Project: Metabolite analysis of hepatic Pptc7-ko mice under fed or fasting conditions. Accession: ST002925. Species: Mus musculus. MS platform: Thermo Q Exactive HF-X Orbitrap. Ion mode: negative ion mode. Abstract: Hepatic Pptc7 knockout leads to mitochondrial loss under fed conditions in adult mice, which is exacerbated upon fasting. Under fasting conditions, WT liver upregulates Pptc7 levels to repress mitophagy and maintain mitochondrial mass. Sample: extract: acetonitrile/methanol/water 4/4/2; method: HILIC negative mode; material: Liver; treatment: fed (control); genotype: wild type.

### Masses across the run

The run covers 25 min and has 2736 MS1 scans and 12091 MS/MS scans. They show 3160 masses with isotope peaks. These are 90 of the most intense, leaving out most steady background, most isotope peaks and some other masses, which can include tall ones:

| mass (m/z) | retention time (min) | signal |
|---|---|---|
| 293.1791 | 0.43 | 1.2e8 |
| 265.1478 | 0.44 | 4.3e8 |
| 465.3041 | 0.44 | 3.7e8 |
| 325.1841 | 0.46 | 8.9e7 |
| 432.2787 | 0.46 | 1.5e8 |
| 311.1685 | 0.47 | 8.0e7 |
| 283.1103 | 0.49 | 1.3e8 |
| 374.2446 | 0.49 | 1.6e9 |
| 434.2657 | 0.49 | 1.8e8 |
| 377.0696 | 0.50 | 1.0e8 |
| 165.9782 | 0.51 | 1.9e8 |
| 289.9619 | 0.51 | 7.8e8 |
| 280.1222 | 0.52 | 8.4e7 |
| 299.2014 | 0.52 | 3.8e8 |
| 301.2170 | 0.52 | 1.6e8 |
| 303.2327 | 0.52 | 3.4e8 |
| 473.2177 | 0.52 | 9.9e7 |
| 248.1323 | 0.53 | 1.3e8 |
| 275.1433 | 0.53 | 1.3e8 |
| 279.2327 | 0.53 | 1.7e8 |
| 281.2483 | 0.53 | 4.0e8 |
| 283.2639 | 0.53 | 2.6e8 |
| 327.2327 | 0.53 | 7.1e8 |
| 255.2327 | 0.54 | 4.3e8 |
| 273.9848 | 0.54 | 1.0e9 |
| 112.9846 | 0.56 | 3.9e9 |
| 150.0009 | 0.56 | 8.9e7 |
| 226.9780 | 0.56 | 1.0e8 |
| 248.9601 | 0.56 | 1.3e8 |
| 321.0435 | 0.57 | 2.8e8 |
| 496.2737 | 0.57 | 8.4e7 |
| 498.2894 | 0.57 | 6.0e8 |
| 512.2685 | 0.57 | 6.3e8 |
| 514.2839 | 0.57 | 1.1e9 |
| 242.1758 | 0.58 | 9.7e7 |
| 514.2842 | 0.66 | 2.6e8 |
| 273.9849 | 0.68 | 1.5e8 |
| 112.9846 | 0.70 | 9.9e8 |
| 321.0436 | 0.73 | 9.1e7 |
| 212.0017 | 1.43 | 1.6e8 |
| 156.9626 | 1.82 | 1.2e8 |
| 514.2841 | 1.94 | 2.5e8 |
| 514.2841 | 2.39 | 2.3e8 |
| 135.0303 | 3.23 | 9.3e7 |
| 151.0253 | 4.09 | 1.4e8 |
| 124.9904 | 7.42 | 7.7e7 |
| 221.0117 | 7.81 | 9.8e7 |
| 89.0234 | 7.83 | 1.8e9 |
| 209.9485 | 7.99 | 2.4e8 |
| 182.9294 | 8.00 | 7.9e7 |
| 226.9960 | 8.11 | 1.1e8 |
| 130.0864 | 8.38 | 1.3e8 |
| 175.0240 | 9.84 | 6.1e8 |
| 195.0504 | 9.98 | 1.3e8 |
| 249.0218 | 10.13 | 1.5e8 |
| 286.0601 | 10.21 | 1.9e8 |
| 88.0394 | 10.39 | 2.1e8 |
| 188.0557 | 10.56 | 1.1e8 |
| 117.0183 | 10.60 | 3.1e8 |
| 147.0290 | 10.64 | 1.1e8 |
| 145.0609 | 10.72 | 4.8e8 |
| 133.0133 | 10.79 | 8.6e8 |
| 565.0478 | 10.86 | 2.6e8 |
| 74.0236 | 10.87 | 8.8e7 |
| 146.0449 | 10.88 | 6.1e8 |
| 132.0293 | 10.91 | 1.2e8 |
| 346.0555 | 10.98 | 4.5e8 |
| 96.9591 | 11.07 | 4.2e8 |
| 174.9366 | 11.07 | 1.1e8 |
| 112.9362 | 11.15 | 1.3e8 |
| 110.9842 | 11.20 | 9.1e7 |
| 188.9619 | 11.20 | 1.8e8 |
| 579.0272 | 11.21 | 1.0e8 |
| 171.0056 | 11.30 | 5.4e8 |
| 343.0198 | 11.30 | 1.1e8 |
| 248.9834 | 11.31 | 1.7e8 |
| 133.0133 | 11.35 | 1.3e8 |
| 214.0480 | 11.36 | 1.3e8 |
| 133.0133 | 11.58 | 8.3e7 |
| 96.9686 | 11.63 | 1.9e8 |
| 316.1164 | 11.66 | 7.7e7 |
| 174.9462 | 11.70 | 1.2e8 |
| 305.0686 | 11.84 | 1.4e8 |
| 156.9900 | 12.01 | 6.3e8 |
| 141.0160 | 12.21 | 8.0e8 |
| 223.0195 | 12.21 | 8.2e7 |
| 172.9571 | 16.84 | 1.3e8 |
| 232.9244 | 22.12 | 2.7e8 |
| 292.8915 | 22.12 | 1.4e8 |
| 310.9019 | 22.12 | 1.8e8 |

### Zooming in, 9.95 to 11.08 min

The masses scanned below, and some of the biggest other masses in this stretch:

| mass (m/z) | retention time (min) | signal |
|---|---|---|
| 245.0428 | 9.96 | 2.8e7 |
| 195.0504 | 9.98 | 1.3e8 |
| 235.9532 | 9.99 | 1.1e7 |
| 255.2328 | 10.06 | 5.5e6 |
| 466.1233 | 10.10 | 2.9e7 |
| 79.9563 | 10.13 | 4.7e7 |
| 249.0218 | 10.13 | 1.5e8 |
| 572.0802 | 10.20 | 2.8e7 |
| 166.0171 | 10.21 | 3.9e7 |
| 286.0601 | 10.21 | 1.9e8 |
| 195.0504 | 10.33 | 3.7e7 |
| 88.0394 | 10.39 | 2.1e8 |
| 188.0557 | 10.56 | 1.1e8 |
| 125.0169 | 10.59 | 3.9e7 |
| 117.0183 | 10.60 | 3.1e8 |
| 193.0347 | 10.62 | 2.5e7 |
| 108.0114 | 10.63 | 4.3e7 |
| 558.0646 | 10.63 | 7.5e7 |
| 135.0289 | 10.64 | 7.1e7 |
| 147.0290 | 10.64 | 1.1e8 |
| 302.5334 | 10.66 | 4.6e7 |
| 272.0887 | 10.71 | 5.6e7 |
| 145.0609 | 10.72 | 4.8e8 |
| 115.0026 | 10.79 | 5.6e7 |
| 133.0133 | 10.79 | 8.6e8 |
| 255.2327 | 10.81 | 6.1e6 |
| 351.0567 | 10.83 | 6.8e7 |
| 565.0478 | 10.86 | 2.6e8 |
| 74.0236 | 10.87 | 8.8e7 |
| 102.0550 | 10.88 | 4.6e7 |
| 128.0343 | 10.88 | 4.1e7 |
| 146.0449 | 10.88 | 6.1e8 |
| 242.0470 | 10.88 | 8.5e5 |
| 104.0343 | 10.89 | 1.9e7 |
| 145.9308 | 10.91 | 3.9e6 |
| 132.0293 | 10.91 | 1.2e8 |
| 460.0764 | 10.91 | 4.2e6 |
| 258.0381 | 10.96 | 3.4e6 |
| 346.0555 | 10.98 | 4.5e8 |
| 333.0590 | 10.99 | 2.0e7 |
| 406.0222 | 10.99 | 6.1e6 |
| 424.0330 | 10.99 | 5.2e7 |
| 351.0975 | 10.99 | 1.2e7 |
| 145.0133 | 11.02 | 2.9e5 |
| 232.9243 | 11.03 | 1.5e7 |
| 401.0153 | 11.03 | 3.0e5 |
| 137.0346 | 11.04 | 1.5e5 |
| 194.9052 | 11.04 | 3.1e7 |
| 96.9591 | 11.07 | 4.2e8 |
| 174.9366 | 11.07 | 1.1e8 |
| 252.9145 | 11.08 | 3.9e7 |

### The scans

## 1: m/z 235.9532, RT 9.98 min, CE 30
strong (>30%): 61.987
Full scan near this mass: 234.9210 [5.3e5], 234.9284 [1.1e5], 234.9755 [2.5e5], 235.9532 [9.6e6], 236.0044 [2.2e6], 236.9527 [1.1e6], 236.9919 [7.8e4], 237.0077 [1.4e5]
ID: Reads as inorganic or metal-containing ion. This scan alone may not settle the call.

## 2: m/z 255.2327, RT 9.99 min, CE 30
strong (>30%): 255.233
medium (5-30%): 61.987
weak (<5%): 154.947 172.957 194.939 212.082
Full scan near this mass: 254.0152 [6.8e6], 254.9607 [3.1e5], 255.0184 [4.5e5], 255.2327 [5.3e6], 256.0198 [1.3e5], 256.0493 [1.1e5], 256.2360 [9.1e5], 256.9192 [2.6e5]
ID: Composition C16H31O2-; not identified further.

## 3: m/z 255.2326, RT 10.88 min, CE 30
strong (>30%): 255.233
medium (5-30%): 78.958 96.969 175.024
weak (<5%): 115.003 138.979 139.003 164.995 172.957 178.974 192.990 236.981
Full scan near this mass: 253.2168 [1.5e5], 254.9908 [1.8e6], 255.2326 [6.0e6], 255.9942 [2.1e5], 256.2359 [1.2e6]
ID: Likely formula C16H32O2 ([M-H]-, ion C16H31O2-).

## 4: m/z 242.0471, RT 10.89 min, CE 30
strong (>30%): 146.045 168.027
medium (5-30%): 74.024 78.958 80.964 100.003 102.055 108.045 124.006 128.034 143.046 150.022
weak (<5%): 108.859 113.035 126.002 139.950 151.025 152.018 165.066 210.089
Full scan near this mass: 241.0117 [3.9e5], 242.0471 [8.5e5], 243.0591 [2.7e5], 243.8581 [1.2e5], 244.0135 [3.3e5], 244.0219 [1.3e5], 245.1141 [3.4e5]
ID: No formula scored well. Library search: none.

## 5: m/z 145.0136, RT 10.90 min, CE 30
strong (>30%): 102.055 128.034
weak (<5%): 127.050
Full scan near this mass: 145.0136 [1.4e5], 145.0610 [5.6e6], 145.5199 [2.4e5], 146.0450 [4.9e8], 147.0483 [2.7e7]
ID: No formula scored well. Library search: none. The spectrum may be mixed.

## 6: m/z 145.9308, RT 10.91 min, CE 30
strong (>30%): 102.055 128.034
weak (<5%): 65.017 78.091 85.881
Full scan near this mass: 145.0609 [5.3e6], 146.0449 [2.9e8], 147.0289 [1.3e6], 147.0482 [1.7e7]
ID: No formula scored well. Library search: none. The spectrum may be mixed.

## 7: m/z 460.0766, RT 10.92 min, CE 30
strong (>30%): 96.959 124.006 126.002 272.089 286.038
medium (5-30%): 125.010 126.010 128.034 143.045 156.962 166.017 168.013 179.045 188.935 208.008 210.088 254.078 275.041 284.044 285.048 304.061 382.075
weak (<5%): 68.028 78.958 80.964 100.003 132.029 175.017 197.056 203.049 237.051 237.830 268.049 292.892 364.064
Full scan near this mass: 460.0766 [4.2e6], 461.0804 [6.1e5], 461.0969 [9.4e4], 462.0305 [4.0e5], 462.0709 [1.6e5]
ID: No formula scored well. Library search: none.

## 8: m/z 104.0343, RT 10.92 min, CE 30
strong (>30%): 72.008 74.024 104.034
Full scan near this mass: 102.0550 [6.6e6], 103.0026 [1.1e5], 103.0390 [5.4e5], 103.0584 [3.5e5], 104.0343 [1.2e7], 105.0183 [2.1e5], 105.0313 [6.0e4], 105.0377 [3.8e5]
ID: Precursor loses CH2O to 74.024, CH4O to 72.008. No formula scored well. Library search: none.

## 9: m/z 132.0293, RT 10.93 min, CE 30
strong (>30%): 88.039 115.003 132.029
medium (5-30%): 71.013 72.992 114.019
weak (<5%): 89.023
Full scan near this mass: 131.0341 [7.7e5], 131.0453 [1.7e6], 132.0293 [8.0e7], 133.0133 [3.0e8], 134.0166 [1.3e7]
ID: Tentatively Aspartic acid, NC(CC(=O)O)C(=O)O or a related isomer (C4H7NO4, [M-H]-).
Candidates for C4H7NO4 [M-H]-, with the chance of each:
  0.48 Aspartic acid, NC(CC(=O)O)C(=O)O
  0.09 4-amino-2-hydroxy-4-oxobutanoic acid, NC(=O)CC(O)C(=O)O
  0.43 something else
Annotated peaks:
  m/z 132.029 C4H6NO4- precursor
  m/z 115.003 C4H3O4- loss of NH3
  m/z 114.019 C4H4NO3- loss of H2O
  m/z 89.023 C3H5O3- loss of HNCO
  m/z 88.039 C3H6NO2- loss of CO2
  m/z 72.992 C2HO3- loss of C2H5NO
  m/z 71.013 C3H3O2- loss of CH3NO2

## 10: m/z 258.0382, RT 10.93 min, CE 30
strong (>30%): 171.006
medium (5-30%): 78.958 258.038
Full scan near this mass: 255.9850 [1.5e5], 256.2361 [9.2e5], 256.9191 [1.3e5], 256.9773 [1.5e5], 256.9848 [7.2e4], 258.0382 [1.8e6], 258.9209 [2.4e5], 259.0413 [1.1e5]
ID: [M-H]- of C6H14NO8P; best candidate, uncertain: glycero-3-phosphoserine, NC(COP(=O)(O)OCC(O)CO)C(=O)O. Likely class: Glycerophospholipids.
Candidates for C6H14NO8P [M-H]-, with the chance of each:
  0.63 glycero-3-phosphoserine, NC(COP(=O)(O)OCC(O)CO)C(=O)O
  0.05 NC(COP(=O)(O)OC(CO)CO)C(=O)O
  0.32 something else
Annotated peaks:
  m/z 258.038 C6H13NO8P- precursor
  m/z 171.006 C3H8O6P- loss of C3H5NO2
  m/z 78.958 O3P-

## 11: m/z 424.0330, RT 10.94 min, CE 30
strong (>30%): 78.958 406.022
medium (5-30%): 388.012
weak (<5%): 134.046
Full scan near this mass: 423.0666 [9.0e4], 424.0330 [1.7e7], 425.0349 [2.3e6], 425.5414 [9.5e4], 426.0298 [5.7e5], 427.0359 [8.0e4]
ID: Likely formula C11H16N5O9PS ([M-H]-, ion C11H15N5O9PS-).
Candidates for C11H16N5O9PS [M-H]-, with the chance of each:
  0.21 Nc1ncnc2c1ncn2C1OC(COP(=O)(O)CS(=O)(=O)O)C(O)C1O
  0.03 Nc1ncnc2c1ncn2C1OC(COS(=O)(=O)CP(=O)(O)O)C(O)C1O (in silico)
  0.76 something else
Annotated peaks:
  m/z 78.958 O3P-

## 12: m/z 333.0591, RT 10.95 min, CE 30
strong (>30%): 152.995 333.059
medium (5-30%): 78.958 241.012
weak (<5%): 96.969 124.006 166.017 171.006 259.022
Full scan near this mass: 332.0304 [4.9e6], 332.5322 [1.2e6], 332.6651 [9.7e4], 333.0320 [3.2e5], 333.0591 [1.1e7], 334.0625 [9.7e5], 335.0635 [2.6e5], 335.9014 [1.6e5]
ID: Precursor loses C6H12O6 to 152.995. Formula candidates: C10H14N4O7P-, score 0.15. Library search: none.

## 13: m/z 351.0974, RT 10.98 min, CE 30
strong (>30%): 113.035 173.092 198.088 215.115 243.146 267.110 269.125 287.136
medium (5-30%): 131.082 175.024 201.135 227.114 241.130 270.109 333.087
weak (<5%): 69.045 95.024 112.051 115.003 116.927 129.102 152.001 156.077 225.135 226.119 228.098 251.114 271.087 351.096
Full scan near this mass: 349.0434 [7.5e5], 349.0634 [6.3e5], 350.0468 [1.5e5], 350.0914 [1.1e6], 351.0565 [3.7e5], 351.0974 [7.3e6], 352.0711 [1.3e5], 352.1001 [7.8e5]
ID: No formula scored well. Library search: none.

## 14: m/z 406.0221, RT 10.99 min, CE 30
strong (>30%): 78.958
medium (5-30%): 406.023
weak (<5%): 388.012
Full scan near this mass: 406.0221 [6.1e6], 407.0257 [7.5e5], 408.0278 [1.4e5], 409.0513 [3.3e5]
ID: Elutes with scan 11, and the two masses fit one molecule, C11H16N5O9PS, as [M-H]- there and [M-H-H2O]- here. That would make the ion C11H13N5O8PS-.
Annotated peaks:
  m/z 406.023 C11H13N5O8PS- precursor
  m/z 78.958 O3P-

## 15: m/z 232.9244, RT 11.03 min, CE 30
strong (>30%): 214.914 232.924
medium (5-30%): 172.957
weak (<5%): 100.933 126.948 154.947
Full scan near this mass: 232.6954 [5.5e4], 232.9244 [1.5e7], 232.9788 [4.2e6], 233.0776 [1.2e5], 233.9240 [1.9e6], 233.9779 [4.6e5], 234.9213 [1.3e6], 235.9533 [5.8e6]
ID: Reads as inorganic or metal-containing ion.

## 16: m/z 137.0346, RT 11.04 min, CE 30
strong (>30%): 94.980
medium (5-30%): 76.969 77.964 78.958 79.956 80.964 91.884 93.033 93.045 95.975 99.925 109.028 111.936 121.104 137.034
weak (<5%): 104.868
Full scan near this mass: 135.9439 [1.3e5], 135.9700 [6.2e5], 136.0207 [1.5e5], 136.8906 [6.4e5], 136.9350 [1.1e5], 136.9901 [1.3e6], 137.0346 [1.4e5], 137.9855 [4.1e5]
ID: Reads as inorganic or metal-containing ion. The spectrum may be mixed.

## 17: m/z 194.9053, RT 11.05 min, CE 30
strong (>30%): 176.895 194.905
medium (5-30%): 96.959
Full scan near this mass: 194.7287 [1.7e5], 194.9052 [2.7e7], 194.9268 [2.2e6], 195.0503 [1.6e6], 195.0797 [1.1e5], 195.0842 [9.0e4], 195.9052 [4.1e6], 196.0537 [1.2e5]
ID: Reads as inorganic or metal-containing ion. This scan alone may not settle the call.

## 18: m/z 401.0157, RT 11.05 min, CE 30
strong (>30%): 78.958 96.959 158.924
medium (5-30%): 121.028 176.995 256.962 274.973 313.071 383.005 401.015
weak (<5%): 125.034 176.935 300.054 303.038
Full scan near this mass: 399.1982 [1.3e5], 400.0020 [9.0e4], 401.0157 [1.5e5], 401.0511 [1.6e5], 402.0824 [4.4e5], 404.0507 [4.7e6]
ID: [M-H]- of C10H16N2O11P2; best candidate, uncertain: TDP, Cc1cn(C2CC(O)C(COP(=O)(O)OP(=O)(O)O)O2)c(=O)[nH]c1=O. Much of the strong signal is not assigned to this ion. The spectrum may be mixed.

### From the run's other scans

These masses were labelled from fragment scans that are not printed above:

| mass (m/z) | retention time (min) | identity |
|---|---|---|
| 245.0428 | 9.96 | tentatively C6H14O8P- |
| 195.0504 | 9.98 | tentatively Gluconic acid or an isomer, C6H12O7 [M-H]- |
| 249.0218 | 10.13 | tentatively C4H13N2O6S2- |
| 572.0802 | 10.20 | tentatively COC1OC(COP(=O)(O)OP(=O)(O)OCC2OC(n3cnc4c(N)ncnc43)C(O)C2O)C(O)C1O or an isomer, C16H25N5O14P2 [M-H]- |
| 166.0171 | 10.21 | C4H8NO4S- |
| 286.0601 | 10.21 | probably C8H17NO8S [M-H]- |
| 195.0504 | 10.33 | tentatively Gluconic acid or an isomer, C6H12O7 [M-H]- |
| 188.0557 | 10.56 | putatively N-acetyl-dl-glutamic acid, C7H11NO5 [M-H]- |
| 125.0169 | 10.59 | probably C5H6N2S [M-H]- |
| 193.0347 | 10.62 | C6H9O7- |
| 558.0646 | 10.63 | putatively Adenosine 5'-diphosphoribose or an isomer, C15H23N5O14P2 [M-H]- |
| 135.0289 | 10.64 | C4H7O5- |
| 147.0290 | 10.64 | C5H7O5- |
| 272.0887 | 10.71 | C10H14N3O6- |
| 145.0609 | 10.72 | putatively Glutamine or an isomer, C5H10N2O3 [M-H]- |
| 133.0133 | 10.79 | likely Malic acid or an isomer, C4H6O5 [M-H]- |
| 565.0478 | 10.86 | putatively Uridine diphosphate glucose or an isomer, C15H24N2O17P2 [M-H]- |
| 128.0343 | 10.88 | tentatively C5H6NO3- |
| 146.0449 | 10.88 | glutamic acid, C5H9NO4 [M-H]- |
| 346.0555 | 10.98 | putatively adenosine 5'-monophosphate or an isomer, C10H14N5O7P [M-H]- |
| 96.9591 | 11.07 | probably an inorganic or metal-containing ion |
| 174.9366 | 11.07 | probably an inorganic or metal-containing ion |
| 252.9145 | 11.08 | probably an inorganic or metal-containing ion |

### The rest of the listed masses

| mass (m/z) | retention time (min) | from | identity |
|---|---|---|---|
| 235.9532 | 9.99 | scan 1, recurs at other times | probably an inorganic or metal-containing ion (perhaps background, or a peak's tail) |
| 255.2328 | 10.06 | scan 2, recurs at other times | probably C16H31O2- (perhaps background, or a peak's tail) |
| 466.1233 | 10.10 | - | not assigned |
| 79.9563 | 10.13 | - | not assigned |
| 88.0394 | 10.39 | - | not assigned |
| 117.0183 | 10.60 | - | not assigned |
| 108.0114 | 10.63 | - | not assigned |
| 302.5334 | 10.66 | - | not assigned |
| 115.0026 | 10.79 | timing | probably [M-H-H2O]- of the molecule that gives 133.0133 (likely Malic acid or an isomer) |
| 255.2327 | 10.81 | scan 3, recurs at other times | probably C16H32O2 [M-H]- (perhaps background, or a peak's tail) |
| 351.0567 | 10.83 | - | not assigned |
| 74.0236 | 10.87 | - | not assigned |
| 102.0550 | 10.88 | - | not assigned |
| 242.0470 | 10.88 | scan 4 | not assigned |
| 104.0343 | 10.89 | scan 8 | not assigned |
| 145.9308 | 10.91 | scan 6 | not assigned |
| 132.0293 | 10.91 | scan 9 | tentatively Aspartic acid or an isomer, C4H7NO4 [M-H]- |
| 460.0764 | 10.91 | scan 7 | not assigned |
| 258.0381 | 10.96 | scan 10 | tentatively glycero-3-phosphoserine, C6H14NO8P [M-H]- |
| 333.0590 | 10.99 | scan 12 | not assigned |
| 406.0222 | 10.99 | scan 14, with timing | probably [M-H-H2O]- of the molecule that gives 424.0330 (C11H16N5O9PS) |
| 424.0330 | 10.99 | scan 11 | probably C11H16N5O9PS [M-H]- |
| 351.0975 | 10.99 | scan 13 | not assigned |
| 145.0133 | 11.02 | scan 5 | not assigned |
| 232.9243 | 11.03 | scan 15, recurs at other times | probably an inorganic or metal-containing ion (perhaps background, or a peak's tail) |
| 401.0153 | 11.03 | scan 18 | tentatively TDP, C10H16N2O11P2 [M-H]- (the spectrum may be mixed) |
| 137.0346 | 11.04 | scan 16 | probably an inorganic or metal-containing ion |
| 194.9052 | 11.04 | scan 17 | probably an inorganic or metal-containing ion |

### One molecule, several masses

- At 10.79 min, 2 masses probably come from one molecule, likely Malic acid or an isomer (C4H6O5): 133.0133 [M-H]- and 115.0026 [M-H-H2O]-.
- At 10.99 min, 2 masses probably come from one molecule, C11H16N5O9PS: 424.0330 [M-H]- and 406.0222 [M-H-H2O]-.